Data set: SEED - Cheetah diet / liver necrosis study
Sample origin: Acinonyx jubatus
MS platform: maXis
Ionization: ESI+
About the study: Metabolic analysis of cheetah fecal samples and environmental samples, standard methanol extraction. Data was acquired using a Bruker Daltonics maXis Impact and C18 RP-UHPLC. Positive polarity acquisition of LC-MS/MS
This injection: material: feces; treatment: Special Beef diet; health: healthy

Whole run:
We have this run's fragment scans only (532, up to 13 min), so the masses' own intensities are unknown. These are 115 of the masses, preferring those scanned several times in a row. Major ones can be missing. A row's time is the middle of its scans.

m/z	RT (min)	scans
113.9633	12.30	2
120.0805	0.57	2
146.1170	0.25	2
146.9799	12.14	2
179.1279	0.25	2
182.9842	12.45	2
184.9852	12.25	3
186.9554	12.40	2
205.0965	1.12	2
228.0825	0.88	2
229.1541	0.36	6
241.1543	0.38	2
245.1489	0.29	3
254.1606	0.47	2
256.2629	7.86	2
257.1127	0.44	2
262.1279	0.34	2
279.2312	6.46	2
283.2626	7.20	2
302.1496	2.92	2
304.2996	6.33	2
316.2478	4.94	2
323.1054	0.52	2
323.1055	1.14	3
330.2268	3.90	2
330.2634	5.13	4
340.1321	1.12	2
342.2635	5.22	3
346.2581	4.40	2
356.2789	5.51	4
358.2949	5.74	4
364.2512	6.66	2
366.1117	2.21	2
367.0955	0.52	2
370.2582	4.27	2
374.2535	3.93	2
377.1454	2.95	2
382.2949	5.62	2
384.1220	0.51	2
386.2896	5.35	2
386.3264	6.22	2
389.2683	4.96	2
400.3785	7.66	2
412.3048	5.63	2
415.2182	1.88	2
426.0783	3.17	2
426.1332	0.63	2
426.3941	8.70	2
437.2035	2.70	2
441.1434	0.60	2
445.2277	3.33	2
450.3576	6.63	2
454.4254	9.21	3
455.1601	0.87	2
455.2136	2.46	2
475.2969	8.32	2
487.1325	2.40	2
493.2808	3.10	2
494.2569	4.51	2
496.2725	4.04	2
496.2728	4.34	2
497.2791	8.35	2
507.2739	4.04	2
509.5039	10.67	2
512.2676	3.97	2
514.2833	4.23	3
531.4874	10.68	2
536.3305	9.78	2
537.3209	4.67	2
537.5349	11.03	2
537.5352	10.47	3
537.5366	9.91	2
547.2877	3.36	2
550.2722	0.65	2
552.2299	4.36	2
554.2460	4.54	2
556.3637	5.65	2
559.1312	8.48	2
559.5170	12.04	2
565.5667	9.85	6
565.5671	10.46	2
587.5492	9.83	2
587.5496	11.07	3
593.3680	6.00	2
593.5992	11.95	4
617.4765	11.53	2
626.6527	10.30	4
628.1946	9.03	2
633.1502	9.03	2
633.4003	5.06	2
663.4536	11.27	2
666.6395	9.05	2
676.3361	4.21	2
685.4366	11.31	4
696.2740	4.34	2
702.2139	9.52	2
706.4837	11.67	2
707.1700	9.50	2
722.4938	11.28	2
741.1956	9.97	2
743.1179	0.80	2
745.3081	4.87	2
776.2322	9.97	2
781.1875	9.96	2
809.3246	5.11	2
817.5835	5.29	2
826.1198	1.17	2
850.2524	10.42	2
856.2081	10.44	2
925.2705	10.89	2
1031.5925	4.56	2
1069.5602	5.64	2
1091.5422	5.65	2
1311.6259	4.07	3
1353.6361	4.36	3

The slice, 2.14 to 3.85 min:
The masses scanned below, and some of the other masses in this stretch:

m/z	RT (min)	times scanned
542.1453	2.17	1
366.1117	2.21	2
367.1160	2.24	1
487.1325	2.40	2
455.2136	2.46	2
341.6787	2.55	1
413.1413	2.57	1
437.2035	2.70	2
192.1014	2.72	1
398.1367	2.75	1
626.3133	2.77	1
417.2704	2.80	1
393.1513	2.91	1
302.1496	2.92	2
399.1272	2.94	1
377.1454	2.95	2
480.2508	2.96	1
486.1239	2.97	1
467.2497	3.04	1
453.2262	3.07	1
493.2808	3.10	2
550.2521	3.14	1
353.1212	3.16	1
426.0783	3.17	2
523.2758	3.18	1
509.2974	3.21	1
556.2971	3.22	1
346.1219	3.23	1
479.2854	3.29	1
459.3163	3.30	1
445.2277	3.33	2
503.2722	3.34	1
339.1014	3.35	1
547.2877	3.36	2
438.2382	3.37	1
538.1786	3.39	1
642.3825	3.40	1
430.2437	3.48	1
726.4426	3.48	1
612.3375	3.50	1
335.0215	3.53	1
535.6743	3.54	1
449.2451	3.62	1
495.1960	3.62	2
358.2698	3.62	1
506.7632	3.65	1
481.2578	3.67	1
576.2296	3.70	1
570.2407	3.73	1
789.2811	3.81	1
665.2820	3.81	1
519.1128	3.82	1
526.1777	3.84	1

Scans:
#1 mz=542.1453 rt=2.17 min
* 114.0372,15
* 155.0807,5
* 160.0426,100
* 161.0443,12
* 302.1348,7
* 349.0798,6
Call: Formula: undetermined. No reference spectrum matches.

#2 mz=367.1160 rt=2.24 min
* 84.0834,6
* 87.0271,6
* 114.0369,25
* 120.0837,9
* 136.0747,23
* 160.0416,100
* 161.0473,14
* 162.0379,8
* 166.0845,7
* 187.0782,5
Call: C16H20N3O5S+; most likely C16H19N3O5S as [M+H]+. No structure assigned. What was isolated is the M+1 isotope of that ion. Confidence 0.75.

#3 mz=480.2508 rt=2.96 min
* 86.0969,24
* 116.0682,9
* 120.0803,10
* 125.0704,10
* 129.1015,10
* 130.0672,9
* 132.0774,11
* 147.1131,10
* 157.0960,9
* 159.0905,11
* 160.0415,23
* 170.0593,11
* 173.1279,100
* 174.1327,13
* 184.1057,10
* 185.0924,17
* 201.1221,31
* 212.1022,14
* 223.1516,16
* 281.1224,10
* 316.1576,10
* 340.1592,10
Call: Low-mass fragments fit 173.1279 C8H17N2O2+, 125.0704 C6H9N2O+, 120.0803 C8H10N+, 86.0969 C5H12N+. Possible markers: 86.0969 (leucine or isoleucine immonium). Formula: undetermined. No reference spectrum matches.

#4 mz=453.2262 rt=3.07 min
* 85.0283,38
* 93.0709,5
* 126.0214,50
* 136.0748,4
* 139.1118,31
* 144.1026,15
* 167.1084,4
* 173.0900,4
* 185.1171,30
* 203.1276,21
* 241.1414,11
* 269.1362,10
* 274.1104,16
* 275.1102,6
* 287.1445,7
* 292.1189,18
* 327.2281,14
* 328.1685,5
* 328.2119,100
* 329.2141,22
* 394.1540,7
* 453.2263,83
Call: C19H37N2O8S+; most likely C19H36N2O8S as [M+H]+. No structure assigned. Confidence 0.88.
Structure candidates for C19H36N2O8S [M+H]+, most likely first:
C[N+](C)(C)CC(CC(=O)[O-])OC(=O)CCCCCCCCC(=O)NCCS(=O)(=O)O (in silico) 21%
not listed 79%
Assigned peaks:
85.0283: C4H5O2+
126.0214: C2H8NO3S+
136.0748: C8H10NO+
139.1118: C9H15O+
185.1171: C10H17O3+
203.1276: C10H19O4+
274.1104: C12H20NO4S+ (C7H17NO4 lost)
275.1102: C16H19O2S+
327.2281: C17H31N2O4+ (C2H6O4S lost)
328.2119: C17H30NO5+ (C2H7NO3S lost)
453.2263: C19H37N2O8S+ precursor

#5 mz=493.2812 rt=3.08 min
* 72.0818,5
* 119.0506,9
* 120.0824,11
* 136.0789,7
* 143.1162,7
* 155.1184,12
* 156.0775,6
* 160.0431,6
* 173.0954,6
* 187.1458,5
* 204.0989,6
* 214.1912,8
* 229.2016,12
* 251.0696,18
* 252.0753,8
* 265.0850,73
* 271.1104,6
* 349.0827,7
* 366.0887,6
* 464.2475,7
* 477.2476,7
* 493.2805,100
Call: C28H37N4O4+; most likely C28H36N4O4 as [M+H]+. No structure assigned. This scan alone may not settle the call. Confidence 0.87.
Structure candidates for C28H36N4O4 [M+H]+, most likely first:
O=C1C2c3cc(ccc3OC2c2ccc(O)cc2)C2CC(O)=NCCCN1CCCCNCCCN2 22%
O=C1CC2NCCCNCCCCN(CCCN1)C(=O)C=Cc1ccc(O)c(c1)Oc1ccc2cc1 12%
O=C1CC2NCCCNCCCCN(CCCN1)C(=O)C1c3c(cccc32)OC1c1ccc(O)cc1 12%
not listed 54%
Assigned peaks:
155.1184: C8H15N2O+
173.0954: C12H13O+
214.1912: C11H24N3O+
229.2016: C11H25N4O+
251.0696: C16H11O3+
265.0850: C17H13O3+
271.1104: C20H15O+
477.2476: C27H33N4O4+ (CH4 lost)
493.2805: C28H37N4O4+ precursor

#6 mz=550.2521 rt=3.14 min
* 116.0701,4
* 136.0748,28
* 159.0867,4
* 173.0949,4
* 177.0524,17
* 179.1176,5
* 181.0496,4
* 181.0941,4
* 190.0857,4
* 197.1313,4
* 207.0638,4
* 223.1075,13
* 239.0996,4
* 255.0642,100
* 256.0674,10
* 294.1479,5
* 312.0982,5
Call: C25H36N5O9+; most likely C25H35N5O9 as [M+H]+. No structure assigned. Confidence 0.75.
Assigned peaks:
116.0701: C5H10NO2+
136.0748: C8H10NO+
159.0867: C5H11N4O2+
177.0524: C8H7N3O2+•
179.1176: C10H15N2O+
223.1075: C11H15N2O3+
255.0642: C15H11O4+
294.1479: C19H20NO2+

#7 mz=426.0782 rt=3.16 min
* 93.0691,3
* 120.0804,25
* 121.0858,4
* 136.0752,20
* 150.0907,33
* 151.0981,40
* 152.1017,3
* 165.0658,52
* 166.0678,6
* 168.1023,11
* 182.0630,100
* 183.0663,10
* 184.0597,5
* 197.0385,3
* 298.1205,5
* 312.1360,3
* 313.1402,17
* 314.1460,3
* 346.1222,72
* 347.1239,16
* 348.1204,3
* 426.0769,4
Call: C17H20N3O6S2+; most likely C17H19N3O6S2 as [M+H]+. No structure assigned. Confidence 0.75.
Assigned peaks:
120.0804: C8H10N+
136.0752: C8H10NO+
150.0907: C9H12NO+
151.0981: C9H13NO+•
165.0658: C8H9N2O2+
168.1023: C9H14NO2+
182.0630: C9H12NOS+
184.0597: C8H10NO4+
313.1402: C17H19N3O3+•
346.1222: C17H20N3O3S+ (SO3 lost)
426.0769: C17H20N3O6S2+ precursor

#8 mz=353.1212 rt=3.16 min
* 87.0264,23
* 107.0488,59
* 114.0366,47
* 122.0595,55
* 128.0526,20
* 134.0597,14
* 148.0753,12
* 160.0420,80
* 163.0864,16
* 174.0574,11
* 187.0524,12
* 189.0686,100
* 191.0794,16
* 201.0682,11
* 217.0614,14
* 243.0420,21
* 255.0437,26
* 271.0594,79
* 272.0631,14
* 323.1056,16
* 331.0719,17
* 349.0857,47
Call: Ion formula probably C17H21O8+. The call may need more than this one scan. Some main peaks are unassigned, so the spectrum may be mixed.

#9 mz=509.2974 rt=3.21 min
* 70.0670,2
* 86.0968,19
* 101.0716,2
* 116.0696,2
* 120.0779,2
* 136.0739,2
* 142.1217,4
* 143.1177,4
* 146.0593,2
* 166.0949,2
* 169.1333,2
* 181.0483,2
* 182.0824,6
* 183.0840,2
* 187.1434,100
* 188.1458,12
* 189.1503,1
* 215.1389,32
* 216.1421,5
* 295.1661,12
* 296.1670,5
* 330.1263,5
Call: C25H41N4O7+; most likely C25H40N4O7 as [M+H]+. No structure assigned. Confidence 0.85.
Assigned peaks:
86.0968: C5H12N+
187.1434: C9H19N2O2+
215.1389: C10H19N2O3+

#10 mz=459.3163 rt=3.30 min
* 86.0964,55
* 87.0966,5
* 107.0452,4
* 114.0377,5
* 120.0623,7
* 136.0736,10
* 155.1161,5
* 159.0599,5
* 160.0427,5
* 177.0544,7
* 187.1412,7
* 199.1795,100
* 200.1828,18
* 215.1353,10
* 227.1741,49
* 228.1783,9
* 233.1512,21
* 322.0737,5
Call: C22H43N4O6+; most likely C22H42N4O6 as [M+H]+. No structure assigned. Confidence 0.85.
Assigned peaks:
86.0964: C5H12N+
107.0452: C2H7N2O3+
177.0544: C10H9O3+
199.1795: C11H23N2O+
227.1741: C12H23N2O2+
233.1512: C13H19N3O+•

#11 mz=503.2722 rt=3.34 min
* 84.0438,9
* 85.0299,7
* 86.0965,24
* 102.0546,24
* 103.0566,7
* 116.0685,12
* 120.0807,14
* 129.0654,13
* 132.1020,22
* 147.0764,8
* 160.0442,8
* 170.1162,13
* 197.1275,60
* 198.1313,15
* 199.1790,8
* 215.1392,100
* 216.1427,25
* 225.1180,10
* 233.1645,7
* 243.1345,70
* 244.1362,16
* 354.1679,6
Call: Tentatively CC(C)CC(N)C(=O)NC(CCC(=O)O)C(=O)NC(CCC(=O)O)C(=O)NC(CC(C)C)C(=O)O or a related isomer (C22H38N4O9, [M+H]+). Confidence 0.52.
Structure candidates for C22H38N4O9 [M+H]+, most likely first:
CC(C)CC(N)C(=O)NC(CCC(=O)O)C(=O)NC(CCC(=O)O)C(=O)NC(CC(C)C)C(=O)O 33%
not listed 67%
Assigned peaks:
84.0438: C4H6NO+
86.0965: C5H12N+
102.0546: C4H8NO2+
120.0807: C8H10N+
129.0654: C5H9N2O2+
132.1020: C6H14NO2+
147.0764: C5H11N2O3+
197.1275: C10H17N2O2+
215.1392: C10H19N2O3+
225.1180: C6H17N4O5+
233.1645: C14H21N2O+

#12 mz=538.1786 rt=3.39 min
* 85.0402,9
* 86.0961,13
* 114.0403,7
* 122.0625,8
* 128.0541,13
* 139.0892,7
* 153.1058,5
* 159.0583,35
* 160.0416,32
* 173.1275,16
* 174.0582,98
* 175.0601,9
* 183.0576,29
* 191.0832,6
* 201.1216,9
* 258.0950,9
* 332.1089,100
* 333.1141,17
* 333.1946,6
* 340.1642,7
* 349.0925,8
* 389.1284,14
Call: C23H32N5O6S2+; most likely C23H31N5O6S2 as [M+H]+. No structure assigned. Confidence 0.89.
Structure candidates for C23H31N5O6S2 [M+H]+, most likely first:
CC1(C)SC(CNC(=O)C2N3C(=O)C(NC(=O)C(N)c4ccc(O)cc4)C3SC2(C)C)NC1C(=O)O (in silico) 23%
not listed 77%
Assigned peaks:
85.0402: C3H5N2O+
86.0961: C5H12N+
122.0625: C4H12NOS+
159.0583: C6H11N2OS+
160.0416: C6H10NO2S+
173.1275: C8H17N2O2+
174.0582: C7H12NO2S+
183.0576: C8H11N2OS+
349.0925: C18H21O3S2+ (C5H11N5O3 lost)

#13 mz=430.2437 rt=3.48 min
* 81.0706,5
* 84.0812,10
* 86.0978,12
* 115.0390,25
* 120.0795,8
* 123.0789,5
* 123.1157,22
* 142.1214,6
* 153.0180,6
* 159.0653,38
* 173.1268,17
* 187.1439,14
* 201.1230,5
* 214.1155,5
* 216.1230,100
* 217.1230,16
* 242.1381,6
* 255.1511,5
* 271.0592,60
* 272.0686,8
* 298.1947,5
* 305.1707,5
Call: [M+H]+ of C21H35NO8, probably COC(=O)CCC(=O)OCCN1C(C)(C)CC(OC(=O)CCC(=O)OC)CC1(C)C. This scan alone may not settle the call. Confidence 0.71.
Structure candidates for C21H35NO8 [M+H]+, most likely first:
COC(=O)CCC(=O)OCCN1C(C)(C)CC(OC(=O)CCC(=O)OC)CC1(C)C 71%
not listed 29%
Assigned peaks:
81.0706: C6H9+
84.0812: C5H10N+ tetrahydropyridinium (piperidine type)
115.0390: C5H7O3+ from *C(=O)CCC(=O)OC
120.0795: C8H10N+
123.1157: C9H15+
142.1214: C8H16NO+
153.0180: C7H5O4+
159.0653: C7H11O4+ from *CCOC(=O)CCC(=O)OC
216.1230: C10H18NO4+
242.1381: C12H20NO4+ (C9H16O4 lost)

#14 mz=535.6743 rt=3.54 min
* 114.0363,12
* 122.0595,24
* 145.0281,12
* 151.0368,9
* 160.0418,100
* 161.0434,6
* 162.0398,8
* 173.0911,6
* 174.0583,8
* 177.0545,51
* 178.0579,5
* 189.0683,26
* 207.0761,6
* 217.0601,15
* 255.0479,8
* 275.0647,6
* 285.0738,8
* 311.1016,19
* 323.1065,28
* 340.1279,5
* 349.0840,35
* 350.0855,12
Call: Low-mass fragments fit 173.0911 C7H13N2O3+, 122.0595 C7H8NO+. Formula: undetermined. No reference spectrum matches.

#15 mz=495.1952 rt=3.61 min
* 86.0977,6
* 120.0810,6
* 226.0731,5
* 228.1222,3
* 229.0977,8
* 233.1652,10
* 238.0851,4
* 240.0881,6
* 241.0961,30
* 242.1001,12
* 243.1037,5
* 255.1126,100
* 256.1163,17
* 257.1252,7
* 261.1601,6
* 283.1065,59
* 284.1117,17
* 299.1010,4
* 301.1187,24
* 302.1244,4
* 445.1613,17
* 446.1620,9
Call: Low-mass fragments fit 120.0810 C8H10N+. Formula: undetermined. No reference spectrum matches.

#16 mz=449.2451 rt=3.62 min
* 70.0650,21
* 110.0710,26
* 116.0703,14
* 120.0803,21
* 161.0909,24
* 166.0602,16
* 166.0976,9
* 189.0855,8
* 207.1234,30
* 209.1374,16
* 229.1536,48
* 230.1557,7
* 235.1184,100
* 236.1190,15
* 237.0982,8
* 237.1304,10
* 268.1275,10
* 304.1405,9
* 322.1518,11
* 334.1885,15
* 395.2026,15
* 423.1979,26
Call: Probably not a sample metabolite as such: magnesium adduct ion, MgC17H37N4O8+. Confidence 0.81.

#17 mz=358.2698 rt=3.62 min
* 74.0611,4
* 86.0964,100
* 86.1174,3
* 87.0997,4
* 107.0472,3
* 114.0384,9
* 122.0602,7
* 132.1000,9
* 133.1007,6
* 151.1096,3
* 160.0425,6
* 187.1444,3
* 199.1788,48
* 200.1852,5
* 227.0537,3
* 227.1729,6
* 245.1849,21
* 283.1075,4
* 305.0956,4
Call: C18H36N3O4+; most likely C18H35N3O4 as [M+H]+. No structure assigned. This scan alone may not settle the call. Confidence 0.92.
Structure candidates for C18H35N3O4 [M+H]+, most likely first:
Leu-leu-leu, CC(C)CC(N)C(=O)NC(CC(C)C)C(=O)NC(CC(C)C)C(=O)O 12%
Leu-Leu-Ile, CCC(C)C(NC(=O)C(CC(C)C)NC(=O)C(N)CC(C)C)C(=O)O 3%
Ile-Ile-Ile, CCC(C)C(N)C(=O)NC(C(=O)NC(C(=O)O)C(C)CC)C(C)CC 3%
not listed 82%
Assigned peaks:
86.0964: C5H12N+
122.0602: C7H8NO+
133.1007: C10H13+
245.1849: C12H25N2O3+ (C6H11NO lost)

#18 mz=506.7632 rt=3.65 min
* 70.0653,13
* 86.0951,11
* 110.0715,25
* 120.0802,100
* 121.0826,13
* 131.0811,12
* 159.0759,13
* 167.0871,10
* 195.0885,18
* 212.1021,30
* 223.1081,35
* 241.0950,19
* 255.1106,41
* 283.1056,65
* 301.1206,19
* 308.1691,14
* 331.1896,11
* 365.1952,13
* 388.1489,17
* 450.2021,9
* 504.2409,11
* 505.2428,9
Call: Low-mass fragments fit 159.0759 C6H11N2O3+, 131.0811 C5H11N2O2+, 120.0802 C8H10N+, 70.0653 C4H8N+. Possible markers: 120.0802 (phenylalanine immonium). Formula: undetermined. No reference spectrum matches.

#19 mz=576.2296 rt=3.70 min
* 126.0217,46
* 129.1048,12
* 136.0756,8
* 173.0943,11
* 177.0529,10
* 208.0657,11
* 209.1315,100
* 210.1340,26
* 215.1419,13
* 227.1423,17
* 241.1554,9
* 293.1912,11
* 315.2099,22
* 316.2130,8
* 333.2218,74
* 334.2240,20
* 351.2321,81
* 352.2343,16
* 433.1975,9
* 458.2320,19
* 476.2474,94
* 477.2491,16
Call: Ion formula probably C26H42NO9S2+. Confidence 0.69.
Assigned peaks:
126.0217: C2H8NO3S+
136.0756: C8H10NO+
209.1315: C16H17+
215.1419: C15H19O+
227.1423: C16H19O+
315.2099: C24H27+
333.2218: C24H29O+
351.2321: C24H31O2+
458.2320: C23H38O7S+•
476.2474: C23H42NO5S2+ (C3O4 lost)

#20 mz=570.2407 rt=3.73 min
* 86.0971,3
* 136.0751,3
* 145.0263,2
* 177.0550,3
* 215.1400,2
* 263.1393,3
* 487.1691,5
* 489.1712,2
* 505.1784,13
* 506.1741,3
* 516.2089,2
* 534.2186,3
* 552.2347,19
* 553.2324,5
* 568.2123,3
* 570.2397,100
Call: Precursor loses 2 H2O to 534.2186, 3 H2O to 516.2089. Low-mass fragments fit 136.0751 C8H10NO+. Possible markers: 136.0751 (tyrosine immonium). Formula: undetermined. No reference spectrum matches.

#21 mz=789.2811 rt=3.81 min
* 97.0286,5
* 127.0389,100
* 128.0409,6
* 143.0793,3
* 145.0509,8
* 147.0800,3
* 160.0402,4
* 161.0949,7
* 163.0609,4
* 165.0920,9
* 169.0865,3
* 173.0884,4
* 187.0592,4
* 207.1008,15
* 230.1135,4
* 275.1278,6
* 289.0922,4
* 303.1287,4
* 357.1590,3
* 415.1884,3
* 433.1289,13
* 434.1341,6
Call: Low-mass fragments fit 145.0509 C7H5N4+, 127.0389 C6H7O3+. Formula: undetermined. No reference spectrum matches.

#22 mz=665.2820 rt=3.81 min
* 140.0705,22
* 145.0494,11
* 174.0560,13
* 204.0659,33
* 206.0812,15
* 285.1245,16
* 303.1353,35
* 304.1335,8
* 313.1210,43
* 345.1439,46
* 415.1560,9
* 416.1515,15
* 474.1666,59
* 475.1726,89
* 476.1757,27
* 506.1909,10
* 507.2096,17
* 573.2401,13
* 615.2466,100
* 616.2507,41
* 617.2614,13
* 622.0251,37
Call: Ion formula probably C34H41N4O10+. Confidence 0.56.
Assigned peaks:
140.0705: C7H10NO2+
145.0494: C6H9O4+
204.0659: C11H10NO3+
206.0812: C11H12NO3+
285.1245: C19H15N3+•
303.1353: C19H17N3O+•
313.1210: C22H17O2+
345.1439: C18H21N2O5+
416.1515: C16H24N4O9+•
506.1909: C27H28N3O7+ (C7H13NO3 lost)
507.2096: C28H31N2O7+ (C6H10N2O3 lost)
617.2614: C33H37N4O8+ (CH4O2 lost)

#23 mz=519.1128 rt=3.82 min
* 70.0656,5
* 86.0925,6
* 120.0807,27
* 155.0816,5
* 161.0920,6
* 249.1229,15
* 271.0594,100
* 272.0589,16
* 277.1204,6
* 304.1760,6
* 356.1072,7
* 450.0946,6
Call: Low-mass fragments fit 161.0920 C6H13N2O3+, 155.0816 C7H11N2O2+, 120.0807 C8H10N+, 70.0656 C4H8N+. Possible markers: 120.0807 (phenylalanine immonium). Formula: undetermined. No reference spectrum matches.

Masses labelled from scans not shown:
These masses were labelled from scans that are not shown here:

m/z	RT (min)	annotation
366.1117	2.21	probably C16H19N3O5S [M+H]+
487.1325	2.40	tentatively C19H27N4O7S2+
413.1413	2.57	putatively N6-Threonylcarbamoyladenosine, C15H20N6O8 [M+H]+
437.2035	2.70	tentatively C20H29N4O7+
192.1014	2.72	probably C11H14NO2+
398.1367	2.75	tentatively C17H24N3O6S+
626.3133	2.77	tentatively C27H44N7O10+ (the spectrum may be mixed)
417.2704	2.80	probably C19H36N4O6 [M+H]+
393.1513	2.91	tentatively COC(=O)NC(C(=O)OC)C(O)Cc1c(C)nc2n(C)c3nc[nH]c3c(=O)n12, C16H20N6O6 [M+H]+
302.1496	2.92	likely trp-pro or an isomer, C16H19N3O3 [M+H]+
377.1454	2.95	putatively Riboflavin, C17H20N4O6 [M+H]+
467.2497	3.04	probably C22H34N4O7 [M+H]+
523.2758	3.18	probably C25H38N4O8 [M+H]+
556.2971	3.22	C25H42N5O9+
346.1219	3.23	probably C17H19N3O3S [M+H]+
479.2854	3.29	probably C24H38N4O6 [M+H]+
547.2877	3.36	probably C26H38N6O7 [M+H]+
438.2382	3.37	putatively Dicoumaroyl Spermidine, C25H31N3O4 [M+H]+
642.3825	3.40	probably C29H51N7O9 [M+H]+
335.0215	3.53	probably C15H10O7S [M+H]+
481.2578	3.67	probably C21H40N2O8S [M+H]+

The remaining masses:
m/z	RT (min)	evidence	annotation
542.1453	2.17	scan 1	unknown
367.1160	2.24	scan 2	perhaps an isotope peak of C16H20N3O5S+
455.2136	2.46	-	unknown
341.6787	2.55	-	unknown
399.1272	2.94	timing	probably [M+Na]+ of the molecule that gives 377.1454 (putatively Riboflavin)
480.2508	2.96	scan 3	unknown
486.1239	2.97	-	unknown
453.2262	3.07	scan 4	probably C19H36N2O8S [M+H]+
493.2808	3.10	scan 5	probably C28H36N4O4 [M+H]+
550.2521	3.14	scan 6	probably C25H35N5O9 [M+H]+
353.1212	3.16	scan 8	tentatively C17H21O8+ (the spectrum may be mixed)
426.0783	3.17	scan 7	probably C17H19N3O6S2 [M+H]+
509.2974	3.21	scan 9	probably C25H40N4O7 [M+H]+
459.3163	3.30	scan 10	probably C22H42N4O6 [M+H]+
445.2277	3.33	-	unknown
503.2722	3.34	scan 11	tentatively CC(C)CC(N)C(=O)NC(CCC(=O)O)C(=O)NC(CCC(=O)O)C(=O)NC(CC(C)C)C(=O)O or an isomer, C22H38N4O9 [M+H]+
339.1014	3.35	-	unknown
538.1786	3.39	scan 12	probably C23H31N5O6S2 [M+H]+
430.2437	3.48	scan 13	likely COC(=O)CCC(=O)OCCN1C(C)(C)CC(OC(=O)CCC(=O)OC)CC1(C)C, C21H35NO8 [M+H]+, usually a lab contaminant
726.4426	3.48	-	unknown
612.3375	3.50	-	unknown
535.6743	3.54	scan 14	unknown
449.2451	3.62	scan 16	probably a magnesium adduct ion
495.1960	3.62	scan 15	unknown
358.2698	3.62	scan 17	probably C18H35N3O4 [M+H]+
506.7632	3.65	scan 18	unknown
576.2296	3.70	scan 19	tentatively C26H42NO9S2+
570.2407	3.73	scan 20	unknown
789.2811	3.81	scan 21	unknown
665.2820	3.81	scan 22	tentatively C34H41N4O10+
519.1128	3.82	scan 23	unknown
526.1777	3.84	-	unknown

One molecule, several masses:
- At 2.95 min, 2 masses probably come from one molecule, putatively Riboflavin (C17H20N4O6): 377.1454 [M+H]+ and 399.1272 [M+Na]+.